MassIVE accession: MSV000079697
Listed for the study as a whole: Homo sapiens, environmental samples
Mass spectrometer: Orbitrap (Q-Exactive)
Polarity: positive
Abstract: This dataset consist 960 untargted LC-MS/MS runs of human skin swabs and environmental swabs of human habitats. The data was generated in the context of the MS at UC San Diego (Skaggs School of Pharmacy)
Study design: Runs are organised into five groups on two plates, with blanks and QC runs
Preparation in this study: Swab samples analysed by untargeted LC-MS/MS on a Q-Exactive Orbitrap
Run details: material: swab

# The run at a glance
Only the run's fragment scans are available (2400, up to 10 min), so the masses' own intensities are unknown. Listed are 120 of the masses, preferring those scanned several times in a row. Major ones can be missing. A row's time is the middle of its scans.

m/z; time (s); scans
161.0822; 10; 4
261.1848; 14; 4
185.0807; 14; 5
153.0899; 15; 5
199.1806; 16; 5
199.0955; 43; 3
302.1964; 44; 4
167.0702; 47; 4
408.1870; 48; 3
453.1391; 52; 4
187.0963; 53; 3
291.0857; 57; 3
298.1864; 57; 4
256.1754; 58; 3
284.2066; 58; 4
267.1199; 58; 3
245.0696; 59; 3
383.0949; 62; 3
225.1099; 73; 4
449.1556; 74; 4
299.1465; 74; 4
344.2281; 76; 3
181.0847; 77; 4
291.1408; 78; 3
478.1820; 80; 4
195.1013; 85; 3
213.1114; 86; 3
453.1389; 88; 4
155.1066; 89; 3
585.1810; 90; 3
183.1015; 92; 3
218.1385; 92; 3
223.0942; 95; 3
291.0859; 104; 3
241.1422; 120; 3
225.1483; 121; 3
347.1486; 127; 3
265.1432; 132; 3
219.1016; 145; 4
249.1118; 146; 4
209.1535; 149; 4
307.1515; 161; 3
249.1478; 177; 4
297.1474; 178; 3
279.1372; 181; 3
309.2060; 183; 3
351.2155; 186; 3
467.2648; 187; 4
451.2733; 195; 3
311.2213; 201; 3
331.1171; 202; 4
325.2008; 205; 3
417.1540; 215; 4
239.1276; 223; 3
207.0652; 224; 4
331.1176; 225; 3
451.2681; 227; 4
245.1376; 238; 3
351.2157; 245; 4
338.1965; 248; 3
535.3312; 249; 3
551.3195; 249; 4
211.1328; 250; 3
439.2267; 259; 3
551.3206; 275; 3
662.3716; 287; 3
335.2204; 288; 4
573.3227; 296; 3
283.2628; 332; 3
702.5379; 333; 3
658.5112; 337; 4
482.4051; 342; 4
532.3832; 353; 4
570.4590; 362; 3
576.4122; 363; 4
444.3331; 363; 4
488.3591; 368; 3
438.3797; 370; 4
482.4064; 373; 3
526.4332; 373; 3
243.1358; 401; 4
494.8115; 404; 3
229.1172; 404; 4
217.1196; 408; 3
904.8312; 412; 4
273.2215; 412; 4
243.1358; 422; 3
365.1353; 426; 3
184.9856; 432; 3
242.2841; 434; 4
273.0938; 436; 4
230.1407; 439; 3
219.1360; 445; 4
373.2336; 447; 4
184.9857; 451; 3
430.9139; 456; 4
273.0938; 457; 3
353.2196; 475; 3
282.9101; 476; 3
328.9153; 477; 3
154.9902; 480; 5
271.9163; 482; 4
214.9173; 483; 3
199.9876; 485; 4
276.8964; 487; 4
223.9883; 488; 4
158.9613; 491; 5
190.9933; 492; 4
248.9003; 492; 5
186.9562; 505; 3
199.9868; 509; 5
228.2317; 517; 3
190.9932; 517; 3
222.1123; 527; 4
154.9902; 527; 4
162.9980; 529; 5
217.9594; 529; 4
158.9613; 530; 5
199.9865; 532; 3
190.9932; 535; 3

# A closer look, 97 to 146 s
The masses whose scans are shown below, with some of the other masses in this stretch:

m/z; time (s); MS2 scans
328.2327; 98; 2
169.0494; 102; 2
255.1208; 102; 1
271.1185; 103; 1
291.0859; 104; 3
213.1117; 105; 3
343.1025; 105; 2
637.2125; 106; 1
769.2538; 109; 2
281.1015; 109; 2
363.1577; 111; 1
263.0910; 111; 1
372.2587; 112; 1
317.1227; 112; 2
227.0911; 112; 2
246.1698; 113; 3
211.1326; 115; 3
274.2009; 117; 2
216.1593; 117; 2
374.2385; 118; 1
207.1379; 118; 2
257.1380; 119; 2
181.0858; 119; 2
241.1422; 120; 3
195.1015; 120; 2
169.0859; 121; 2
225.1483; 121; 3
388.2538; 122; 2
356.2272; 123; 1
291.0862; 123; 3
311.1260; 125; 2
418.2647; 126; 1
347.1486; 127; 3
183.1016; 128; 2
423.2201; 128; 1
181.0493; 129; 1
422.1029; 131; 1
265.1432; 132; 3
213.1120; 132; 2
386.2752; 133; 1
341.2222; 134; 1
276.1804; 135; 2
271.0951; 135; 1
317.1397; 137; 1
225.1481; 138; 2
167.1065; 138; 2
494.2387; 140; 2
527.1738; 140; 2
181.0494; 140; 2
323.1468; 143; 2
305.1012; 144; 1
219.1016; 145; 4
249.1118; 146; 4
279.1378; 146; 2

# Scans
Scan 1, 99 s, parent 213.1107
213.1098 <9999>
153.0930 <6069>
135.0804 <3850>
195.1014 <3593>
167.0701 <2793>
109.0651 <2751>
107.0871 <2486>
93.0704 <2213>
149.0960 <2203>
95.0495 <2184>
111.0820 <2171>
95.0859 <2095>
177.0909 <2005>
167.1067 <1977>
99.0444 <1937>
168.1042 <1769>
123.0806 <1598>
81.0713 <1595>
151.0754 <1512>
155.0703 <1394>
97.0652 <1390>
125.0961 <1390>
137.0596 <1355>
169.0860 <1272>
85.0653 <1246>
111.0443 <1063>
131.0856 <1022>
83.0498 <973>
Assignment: Neutral losses: H2O to 195.1014, 2 H2O to 177.0909, C2H6O to 167.0701. Fragments with one fitting formula: 155.0703 C8H11O3+, 111.0443 C6H7O2+, 109.0651 C7H9O+, 99.0444 C5H7O2+, 97.0652 C6H9O+, 95.0859 C7H11+, 95.0495 C6H7O+, 93.0704 C7H9+, 85.0653 C5H9O+.

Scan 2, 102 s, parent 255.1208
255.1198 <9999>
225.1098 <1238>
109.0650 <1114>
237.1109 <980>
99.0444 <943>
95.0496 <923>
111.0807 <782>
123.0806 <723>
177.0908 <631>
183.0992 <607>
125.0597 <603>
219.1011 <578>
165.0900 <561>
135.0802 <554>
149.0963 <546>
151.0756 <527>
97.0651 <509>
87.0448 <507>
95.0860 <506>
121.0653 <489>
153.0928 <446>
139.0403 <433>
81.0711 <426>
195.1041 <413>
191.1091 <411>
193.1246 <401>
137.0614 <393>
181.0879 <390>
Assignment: Ion formula probably C11H20NaO5+. This ion alone may not settle the call.

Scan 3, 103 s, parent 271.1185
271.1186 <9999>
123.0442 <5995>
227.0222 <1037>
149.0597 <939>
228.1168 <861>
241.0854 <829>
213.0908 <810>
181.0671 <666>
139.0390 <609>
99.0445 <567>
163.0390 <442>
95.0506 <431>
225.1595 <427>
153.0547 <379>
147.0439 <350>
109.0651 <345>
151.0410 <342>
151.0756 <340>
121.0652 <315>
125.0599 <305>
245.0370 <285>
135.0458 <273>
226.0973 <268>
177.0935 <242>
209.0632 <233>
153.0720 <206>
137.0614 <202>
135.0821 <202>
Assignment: Fragments with one fitting formula: 153.0547 C8H9O3+, 151.0756 C9H11O2+, 139.0390 C7H7O3+, 125.0599 C7H9O2+, 123.0442 C7H7O2+, 121.0652 C8H9O+, 109.0651 C7H9O+, 99.0445 C5H7O2+. Ranked ion formulas (unconfirmed): C14H15N4O2+ 0.34.

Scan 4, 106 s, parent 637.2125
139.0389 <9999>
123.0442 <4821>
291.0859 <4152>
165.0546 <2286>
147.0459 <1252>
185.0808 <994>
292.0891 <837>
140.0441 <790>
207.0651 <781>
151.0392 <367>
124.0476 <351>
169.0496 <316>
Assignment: Fragments with one fitting formula: 139.0389 C7H7O3+, 123.0442 C7H7O2+.

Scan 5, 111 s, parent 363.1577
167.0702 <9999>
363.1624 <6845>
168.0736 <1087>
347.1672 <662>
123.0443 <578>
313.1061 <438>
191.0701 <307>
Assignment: Fragments with one fitting formula: 123.0443 C7H7O2+. Ranked ion formulas (unconfirmed): C15H27N2O6S+ 0.31.

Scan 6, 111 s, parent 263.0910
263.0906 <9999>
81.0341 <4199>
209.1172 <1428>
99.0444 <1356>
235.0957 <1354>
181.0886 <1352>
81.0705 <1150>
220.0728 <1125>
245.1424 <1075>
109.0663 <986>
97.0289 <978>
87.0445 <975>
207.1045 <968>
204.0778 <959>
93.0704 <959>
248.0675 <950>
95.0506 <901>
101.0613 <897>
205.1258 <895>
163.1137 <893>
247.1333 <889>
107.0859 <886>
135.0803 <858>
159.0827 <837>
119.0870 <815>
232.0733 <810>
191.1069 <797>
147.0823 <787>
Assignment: Ion formula probably C14H15O5+. A better scan would help confirm this.

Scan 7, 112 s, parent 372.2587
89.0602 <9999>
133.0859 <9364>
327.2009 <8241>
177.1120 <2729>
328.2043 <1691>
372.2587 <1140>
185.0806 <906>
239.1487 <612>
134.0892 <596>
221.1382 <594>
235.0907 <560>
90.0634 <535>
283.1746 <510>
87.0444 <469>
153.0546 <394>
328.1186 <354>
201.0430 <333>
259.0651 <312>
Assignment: C16H38NO8+; most likely C16H34O8 as [M+NH4]+. No structure assigned. Confidence 0.87. Class: Organooxygen compounds.
Peaks: 87.0444 C4H7O2+ | 89.0602 C4H9O2+ | 133.0859 C6H13O3+ | 177.1120 C8H17O4+ | 185.0806 C9H13O4+ | 239.1487 C10H23O6+ | 283.1746 C12H27O7+ (loss of C4H11NO) | 327.2009 C14H31O8+ (loss of C2H7N) | 372.2587 C16H38NO8+ precursor

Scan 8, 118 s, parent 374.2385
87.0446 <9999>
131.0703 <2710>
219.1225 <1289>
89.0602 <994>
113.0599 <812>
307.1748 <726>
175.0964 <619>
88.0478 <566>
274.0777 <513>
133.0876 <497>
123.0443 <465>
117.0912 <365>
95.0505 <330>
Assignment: Ion formula probably C15H36NO9+. Confidence 0.66.
Peaks: 87.0446 C4H7O2+ | 89.0602 C4H9O2+ | 113.0599 C6H9O2+ | 123.0443 C7H7O2+ | 131.0703 C6H11O3+ | 175.0964 C8H15O4+ | 307.1748 C14H27O7+
Chance of each structure for C15H32O9 [M+NH4]+: COC(O)COCCOCCOCCOCCOCCOCCO: 41% | none of these: 59%

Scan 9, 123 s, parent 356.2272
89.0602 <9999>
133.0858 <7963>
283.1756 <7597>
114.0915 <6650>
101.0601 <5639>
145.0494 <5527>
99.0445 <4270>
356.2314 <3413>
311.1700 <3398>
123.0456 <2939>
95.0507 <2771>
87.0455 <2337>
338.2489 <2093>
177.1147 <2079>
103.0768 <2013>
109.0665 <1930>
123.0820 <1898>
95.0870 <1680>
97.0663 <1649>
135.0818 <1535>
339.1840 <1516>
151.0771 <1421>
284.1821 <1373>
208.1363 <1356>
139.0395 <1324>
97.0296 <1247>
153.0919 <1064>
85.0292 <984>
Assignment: Ion formula probably C15H34NO8+. A better scan would help confirm this. Confidence 0.80.
Peaks: 85.0292 C4H5O2+ | 89.0602 C4H9O2+ | 99.0445 C5H7O2+ | 101.0601 C5H9O2+ | 133.0858 C6H13O3+ | 139.0395 C7H7O3+ | 145.0494 C6H9O4+ | 153.0919 C9H13O2+ | 177.1147 C11H15NO+• | 283.1756 C12H27O7+ (loss of C3H7NO) | 311.1700 C13H27O8+ (loss of C2H7N) | 356.2314 C15H34NO8+ precursor

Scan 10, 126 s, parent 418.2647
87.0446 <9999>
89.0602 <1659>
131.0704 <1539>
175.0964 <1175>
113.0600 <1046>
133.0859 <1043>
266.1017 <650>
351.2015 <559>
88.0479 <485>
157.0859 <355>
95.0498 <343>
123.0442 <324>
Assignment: [M+NH4]+ of C17H36O10; a weak lead is COC(O)COCCOCCOCCOCCOCCOCCOCCO or something close to it. Confidence 0.50.
Peaks: 87.0446 C4H7O2+ | 89.0602 C4H9O2+ | 113.0600 C6H9O2+ | 131.0704 C6H11O3+ | 133.0859 C6H13O3+ | 175.0964 C8H15O4+ | 351.2015 C16H31O8+
Chance of each structure for C17H36O10 [M+NH4]+: COC(O)COCCOCCOCCOCCOCCOCCOCCO: 17% | none of these: 83%

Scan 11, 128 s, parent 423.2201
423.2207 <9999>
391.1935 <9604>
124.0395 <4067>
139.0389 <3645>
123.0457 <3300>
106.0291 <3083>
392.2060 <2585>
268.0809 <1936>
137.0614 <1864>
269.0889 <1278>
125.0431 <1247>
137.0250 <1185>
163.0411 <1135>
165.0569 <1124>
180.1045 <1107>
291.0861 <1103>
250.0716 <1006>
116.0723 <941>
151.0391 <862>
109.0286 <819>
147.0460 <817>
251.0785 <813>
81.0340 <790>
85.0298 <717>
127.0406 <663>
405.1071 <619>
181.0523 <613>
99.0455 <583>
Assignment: Comes out with scan 10, and together they fit one molecule, C17H36O10, as [M+NH4]+ there and [M+Na]+ here. So this ion is probably C17H36NaO10+.

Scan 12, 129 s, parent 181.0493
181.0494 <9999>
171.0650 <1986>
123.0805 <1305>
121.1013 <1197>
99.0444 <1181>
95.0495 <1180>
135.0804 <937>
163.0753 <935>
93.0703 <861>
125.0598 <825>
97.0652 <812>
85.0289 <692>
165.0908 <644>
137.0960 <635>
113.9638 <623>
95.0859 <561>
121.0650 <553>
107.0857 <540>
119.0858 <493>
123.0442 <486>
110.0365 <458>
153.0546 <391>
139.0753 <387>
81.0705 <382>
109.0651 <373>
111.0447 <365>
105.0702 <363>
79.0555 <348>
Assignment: Composition C9H9O4+; not identified further. Possibly formed in the source.

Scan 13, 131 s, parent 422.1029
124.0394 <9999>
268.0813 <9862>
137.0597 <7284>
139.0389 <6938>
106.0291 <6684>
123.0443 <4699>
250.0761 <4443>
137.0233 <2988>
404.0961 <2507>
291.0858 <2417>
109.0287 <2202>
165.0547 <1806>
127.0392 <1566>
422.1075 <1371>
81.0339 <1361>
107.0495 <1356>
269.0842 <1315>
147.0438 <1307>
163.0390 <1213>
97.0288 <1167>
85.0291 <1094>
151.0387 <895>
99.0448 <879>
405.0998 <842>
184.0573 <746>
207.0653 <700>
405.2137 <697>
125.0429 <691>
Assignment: Fragments with one fitting formula: 139.0389 C7H7O3+, 127.0392 C6H7O3+, 124.0394 C6H6NO2+, 123.0443 C7H7O2+, 109.0287 C6H5O2+, 107.0495 C7H7O+, 97.0288 C5H5O2+, 81.0339 C5H5O+. Ranked ion formulas (unconfirmed): C23H17FNO6+ 0.15.

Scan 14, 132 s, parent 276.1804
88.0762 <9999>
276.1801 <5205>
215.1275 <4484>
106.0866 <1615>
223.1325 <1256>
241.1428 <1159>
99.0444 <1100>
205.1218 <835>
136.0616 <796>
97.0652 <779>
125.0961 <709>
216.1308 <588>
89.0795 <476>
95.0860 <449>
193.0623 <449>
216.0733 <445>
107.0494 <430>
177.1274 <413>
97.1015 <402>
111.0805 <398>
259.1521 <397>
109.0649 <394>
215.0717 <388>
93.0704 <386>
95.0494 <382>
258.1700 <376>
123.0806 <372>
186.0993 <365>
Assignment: Ion formula probably C13H26NO5+. A better scan would help confirm this. Confidence 0.57.
Peaks: 88.0762 C4H10NO+ | 95.0860 C7H11+ | 97.0652 C6H9O+ | 97.1015 C7H13+ | 99.0444 C5H7O2+ | 106.0866 C4H12NO2+ | 107.0494 C7H7O+ | 177.1274 C12H17O+ | 205.1218 C13H17O2+ | 215.1275 C11H19O4+ (loss of C2H7NO) | 223.1325 C13H19O3+ (loss of 2 H2O + NH3) | 241.1428 C13H21O4+ (loss of H2O + NH3) | 276.1801 C13H26NO5+ precursor
Chance of each structure for C13H25NO5 [M+H]+: O=C(O)CCCCCCCC(=O)N(CCO)CCO (in silico): 5% | O=C(O)CCCCCCCC(=O)OCCNCCO (in silico): 5% | none of these: 90%

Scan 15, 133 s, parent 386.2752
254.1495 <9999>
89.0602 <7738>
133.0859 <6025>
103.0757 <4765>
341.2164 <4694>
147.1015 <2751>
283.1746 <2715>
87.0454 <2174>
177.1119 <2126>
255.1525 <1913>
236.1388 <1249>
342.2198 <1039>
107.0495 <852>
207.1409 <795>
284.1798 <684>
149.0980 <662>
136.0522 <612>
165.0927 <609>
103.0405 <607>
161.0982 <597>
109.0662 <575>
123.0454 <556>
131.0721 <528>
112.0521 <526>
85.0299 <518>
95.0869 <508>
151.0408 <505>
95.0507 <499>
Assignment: Ion formula probably C17H40NO8+. Confidence 0.57.
Peaks: 89.0602 C4H9O2+ | 103.0757 C5H11O2+ | 107.0495 C7H7O+ | 133.0859 C6H13O3+ | 147.1015 C7H15O3+ | 177.1119 C8H17O4+ | 283.1746 C12H27O7+ | 341.2164 C15H33O8+ (loss of C2H7N)

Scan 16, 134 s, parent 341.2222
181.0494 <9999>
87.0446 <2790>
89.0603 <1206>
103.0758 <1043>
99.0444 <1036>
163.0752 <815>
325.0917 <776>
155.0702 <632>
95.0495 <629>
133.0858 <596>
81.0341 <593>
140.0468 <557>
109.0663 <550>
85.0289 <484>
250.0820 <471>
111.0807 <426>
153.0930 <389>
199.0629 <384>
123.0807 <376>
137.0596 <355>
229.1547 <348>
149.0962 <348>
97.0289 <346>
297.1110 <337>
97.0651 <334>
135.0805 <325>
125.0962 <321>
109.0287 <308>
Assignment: Fragments with one fitting formula: 133.0858 C6H13O3+, 103.0758 C5H11O2+, 99.0444 C5H7O2+, 95.0495 C6H7O+, 89.0603 C4H9O2+, 87.0446 C4H7O2+, 81.0341 C5H5O+.

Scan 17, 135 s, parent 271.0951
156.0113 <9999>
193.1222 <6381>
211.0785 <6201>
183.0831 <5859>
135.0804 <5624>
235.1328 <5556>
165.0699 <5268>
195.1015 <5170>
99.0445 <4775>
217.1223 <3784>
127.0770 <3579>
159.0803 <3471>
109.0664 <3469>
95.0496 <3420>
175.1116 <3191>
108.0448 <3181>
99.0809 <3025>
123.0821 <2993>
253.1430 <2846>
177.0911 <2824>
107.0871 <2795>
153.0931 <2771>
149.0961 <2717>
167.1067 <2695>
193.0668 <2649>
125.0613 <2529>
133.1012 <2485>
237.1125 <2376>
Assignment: Fragments with one fitting formula: 133.1012 C10H13+, 108.0448 C6H6NO+, 99.0809 C6H11O+, 99.0445 C5H7O2+, 95.0496 C6H7O+.

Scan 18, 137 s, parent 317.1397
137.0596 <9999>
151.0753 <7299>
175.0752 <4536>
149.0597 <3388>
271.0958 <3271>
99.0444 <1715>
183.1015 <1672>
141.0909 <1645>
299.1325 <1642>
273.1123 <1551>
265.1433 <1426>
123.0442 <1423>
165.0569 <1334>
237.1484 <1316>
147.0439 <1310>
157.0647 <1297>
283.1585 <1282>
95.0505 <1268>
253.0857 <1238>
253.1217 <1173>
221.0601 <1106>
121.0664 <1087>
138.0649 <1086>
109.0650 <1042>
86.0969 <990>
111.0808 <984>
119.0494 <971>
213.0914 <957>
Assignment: C18H21O5+; most likely C18H20O5 as [M+H]+. No structure assigned. Confidence 0.82.
Peaks: 99.0444 C5H7O2+ | 109.0650 C7H9O+ | 111.0808 C7H11O+ | 119.0494 C8H7O+ | 123.0442 C7H7O2+ | 137.0596 C8H9O2+ | 141.0909 C8H13O2+ | 147.0439 C9H7O2+ | 149.0597 C9H9O2+ | 151.0753 C9H11O2+ | 157.0647 C11H9O+ | 175.0752 C11H11O2+ | 183.1015 C10H15O3+ | 213.0914 C14H13O2+ | 221.0601 C15H9O2+ | 253.0857 C16H13O3+ | 253.1217 C17H17O2+ (loss of CH2O2 + H2O) | 271.0958 C16H15O4+ (loss of C2H6O) | 273.1123 C16H17O4+ (loss of C2H4O)

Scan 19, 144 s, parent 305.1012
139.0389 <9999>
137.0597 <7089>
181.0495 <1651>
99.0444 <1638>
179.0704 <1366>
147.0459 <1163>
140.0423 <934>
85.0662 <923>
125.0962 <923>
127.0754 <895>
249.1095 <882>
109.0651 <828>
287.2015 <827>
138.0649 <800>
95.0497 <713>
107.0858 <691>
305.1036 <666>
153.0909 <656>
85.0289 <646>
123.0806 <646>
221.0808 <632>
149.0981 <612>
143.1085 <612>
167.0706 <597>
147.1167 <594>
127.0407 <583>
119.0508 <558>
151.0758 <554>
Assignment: [M+H]+ of C16H16O6; a weak lead is Symplocosidin, COc1cc(C2Oc3cc(O)cc(O)c3CC2O)ccc1O or something close to it. Confidence 0.51.
Peaks: 85.0289 C4H5O2+ | 95.0497 C6H7O+ | 99.0444 C5H7O2+ | 107.0858 C8H11+ | 109.0651 C7H9O+ | 127.0754 C7H11O2+ | 137.0597 C8H9O2+ | 139.0389 C7H7O3+ | 151.0758 C9H11O2+ | 153.0909 C9H13O2+ | 167.0706 C9H11O3+ | 179.0704 C10H11O3+ | 181.0495 C9H9O4+ | 221.0808 C12H13O4+ (loss of C4H4O2) | 305.1036 C16H17O6+ precursor
Chance of each structure for C16H16O6 [M+H]+: Symplocosidin, COc1cc(C2Oc3cc(O)cc(O)c3CC2O)ccc1O: 34% | 4'-O-Methylcatechin, COc1ccc(C2Oc3cc(O)cc(O)c3CC2O)cc1O: 19% | Meciadanol, COC1Cc2c(O)cc(O)cc2OC1c1ccc(O)c(O)c1: 3% | none of these: 44%

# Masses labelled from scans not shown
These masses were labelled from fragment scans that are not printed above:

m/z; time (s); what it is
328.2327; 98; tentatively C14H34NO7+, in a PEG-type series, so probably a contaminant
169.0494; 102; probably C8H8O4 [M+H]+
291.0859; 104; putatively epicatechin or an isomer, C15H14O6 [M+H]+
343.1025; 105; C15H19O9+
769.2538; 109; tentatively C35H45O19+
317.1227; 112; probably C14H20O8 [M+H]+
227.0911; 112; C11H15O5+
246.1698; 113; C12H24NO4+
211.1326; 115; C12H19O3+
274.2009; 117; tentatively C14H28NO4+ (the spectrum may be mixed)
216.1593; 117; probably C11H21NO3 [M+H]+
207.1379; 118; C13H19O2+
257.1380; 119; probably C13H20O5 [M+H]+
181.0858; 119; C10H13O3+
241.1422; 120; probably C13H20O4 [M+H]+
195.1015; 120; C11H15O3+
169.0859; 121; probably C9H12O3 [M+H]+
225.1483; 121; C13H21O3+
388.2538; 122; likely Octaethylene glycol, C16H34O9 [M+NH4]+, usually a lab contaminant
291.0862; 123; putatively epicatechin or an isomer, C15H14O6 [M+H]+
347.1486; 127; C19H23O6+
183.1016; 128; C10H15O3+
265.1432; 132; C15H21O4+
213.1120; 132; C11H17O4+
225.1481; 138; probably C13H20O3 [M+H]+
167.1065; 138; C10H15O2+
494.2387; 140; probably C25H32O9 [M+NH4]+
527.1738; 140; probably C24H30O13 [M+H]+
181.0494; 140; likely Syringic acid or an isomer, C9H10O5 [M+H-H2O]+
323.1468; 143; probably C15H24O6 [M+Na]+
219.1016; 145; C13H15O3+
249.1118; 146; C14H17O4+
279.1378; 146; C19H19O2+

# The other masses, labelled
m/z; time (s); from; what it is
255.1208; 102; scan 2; tentatively C11H20NaO5+
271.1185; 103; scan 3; no label
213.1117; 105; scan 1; no label
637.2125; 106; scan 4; no label
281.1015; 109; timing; probably [M+H-2H2O]+ of the molecule that gives 317.1227 (C14H20O8)
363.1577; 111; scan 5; no label
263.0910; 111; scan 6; tentatively C14H15O5+
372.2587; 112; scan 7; probably C16H34O8 [M+NH4]+, in a PEG-type series, so probably a contaminant
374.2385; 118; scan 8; tentatively C15H36NO9+
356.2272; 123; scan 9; tentatively C15H34NO8+
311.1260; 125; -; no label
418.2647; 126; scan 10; tentatively COC(O)COCCOCCOCCOCCOCCOCCOCCO or an isomer, C17H36O10 [M+NH4]+, usually a lab contaminant
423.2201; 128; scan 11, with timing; probably [M+Na]+ of the molecule that gives 418.2647 (tentatively COC(O)COCCOCCOCCOCCOCCOCCOCCO or an isomer), usually a lab contaminant
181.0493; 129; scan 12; probably C9H9O4+
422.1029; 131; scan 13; no label
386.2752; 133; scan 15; tentatively C17H40NO8+
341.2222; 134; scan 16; no label
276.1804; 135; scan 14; tentatively C13H26NO5+
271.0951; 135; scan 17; no label
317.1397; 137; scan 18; probably C18H20O5 [M+H]+
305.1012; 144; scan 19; tentatively Symplocosidin or an isomer, C16H16O6 [M+H]+

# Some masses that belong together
- At 112 s, 2 masses probably come from one molecule, C14H20O8: 317.1227 [M+H]+ and 281.1015 [M+H-2H2O]+.
- At 126 s, 2 masses probably come from one molecule, tentatively COC(O)COCCOCCOCCOCCOCCOCCOCCO or an isomer (C17H36O10), usually a lab contaminant: 418.2647 [M+NH4]+ and 423.2201 [M+Na]+.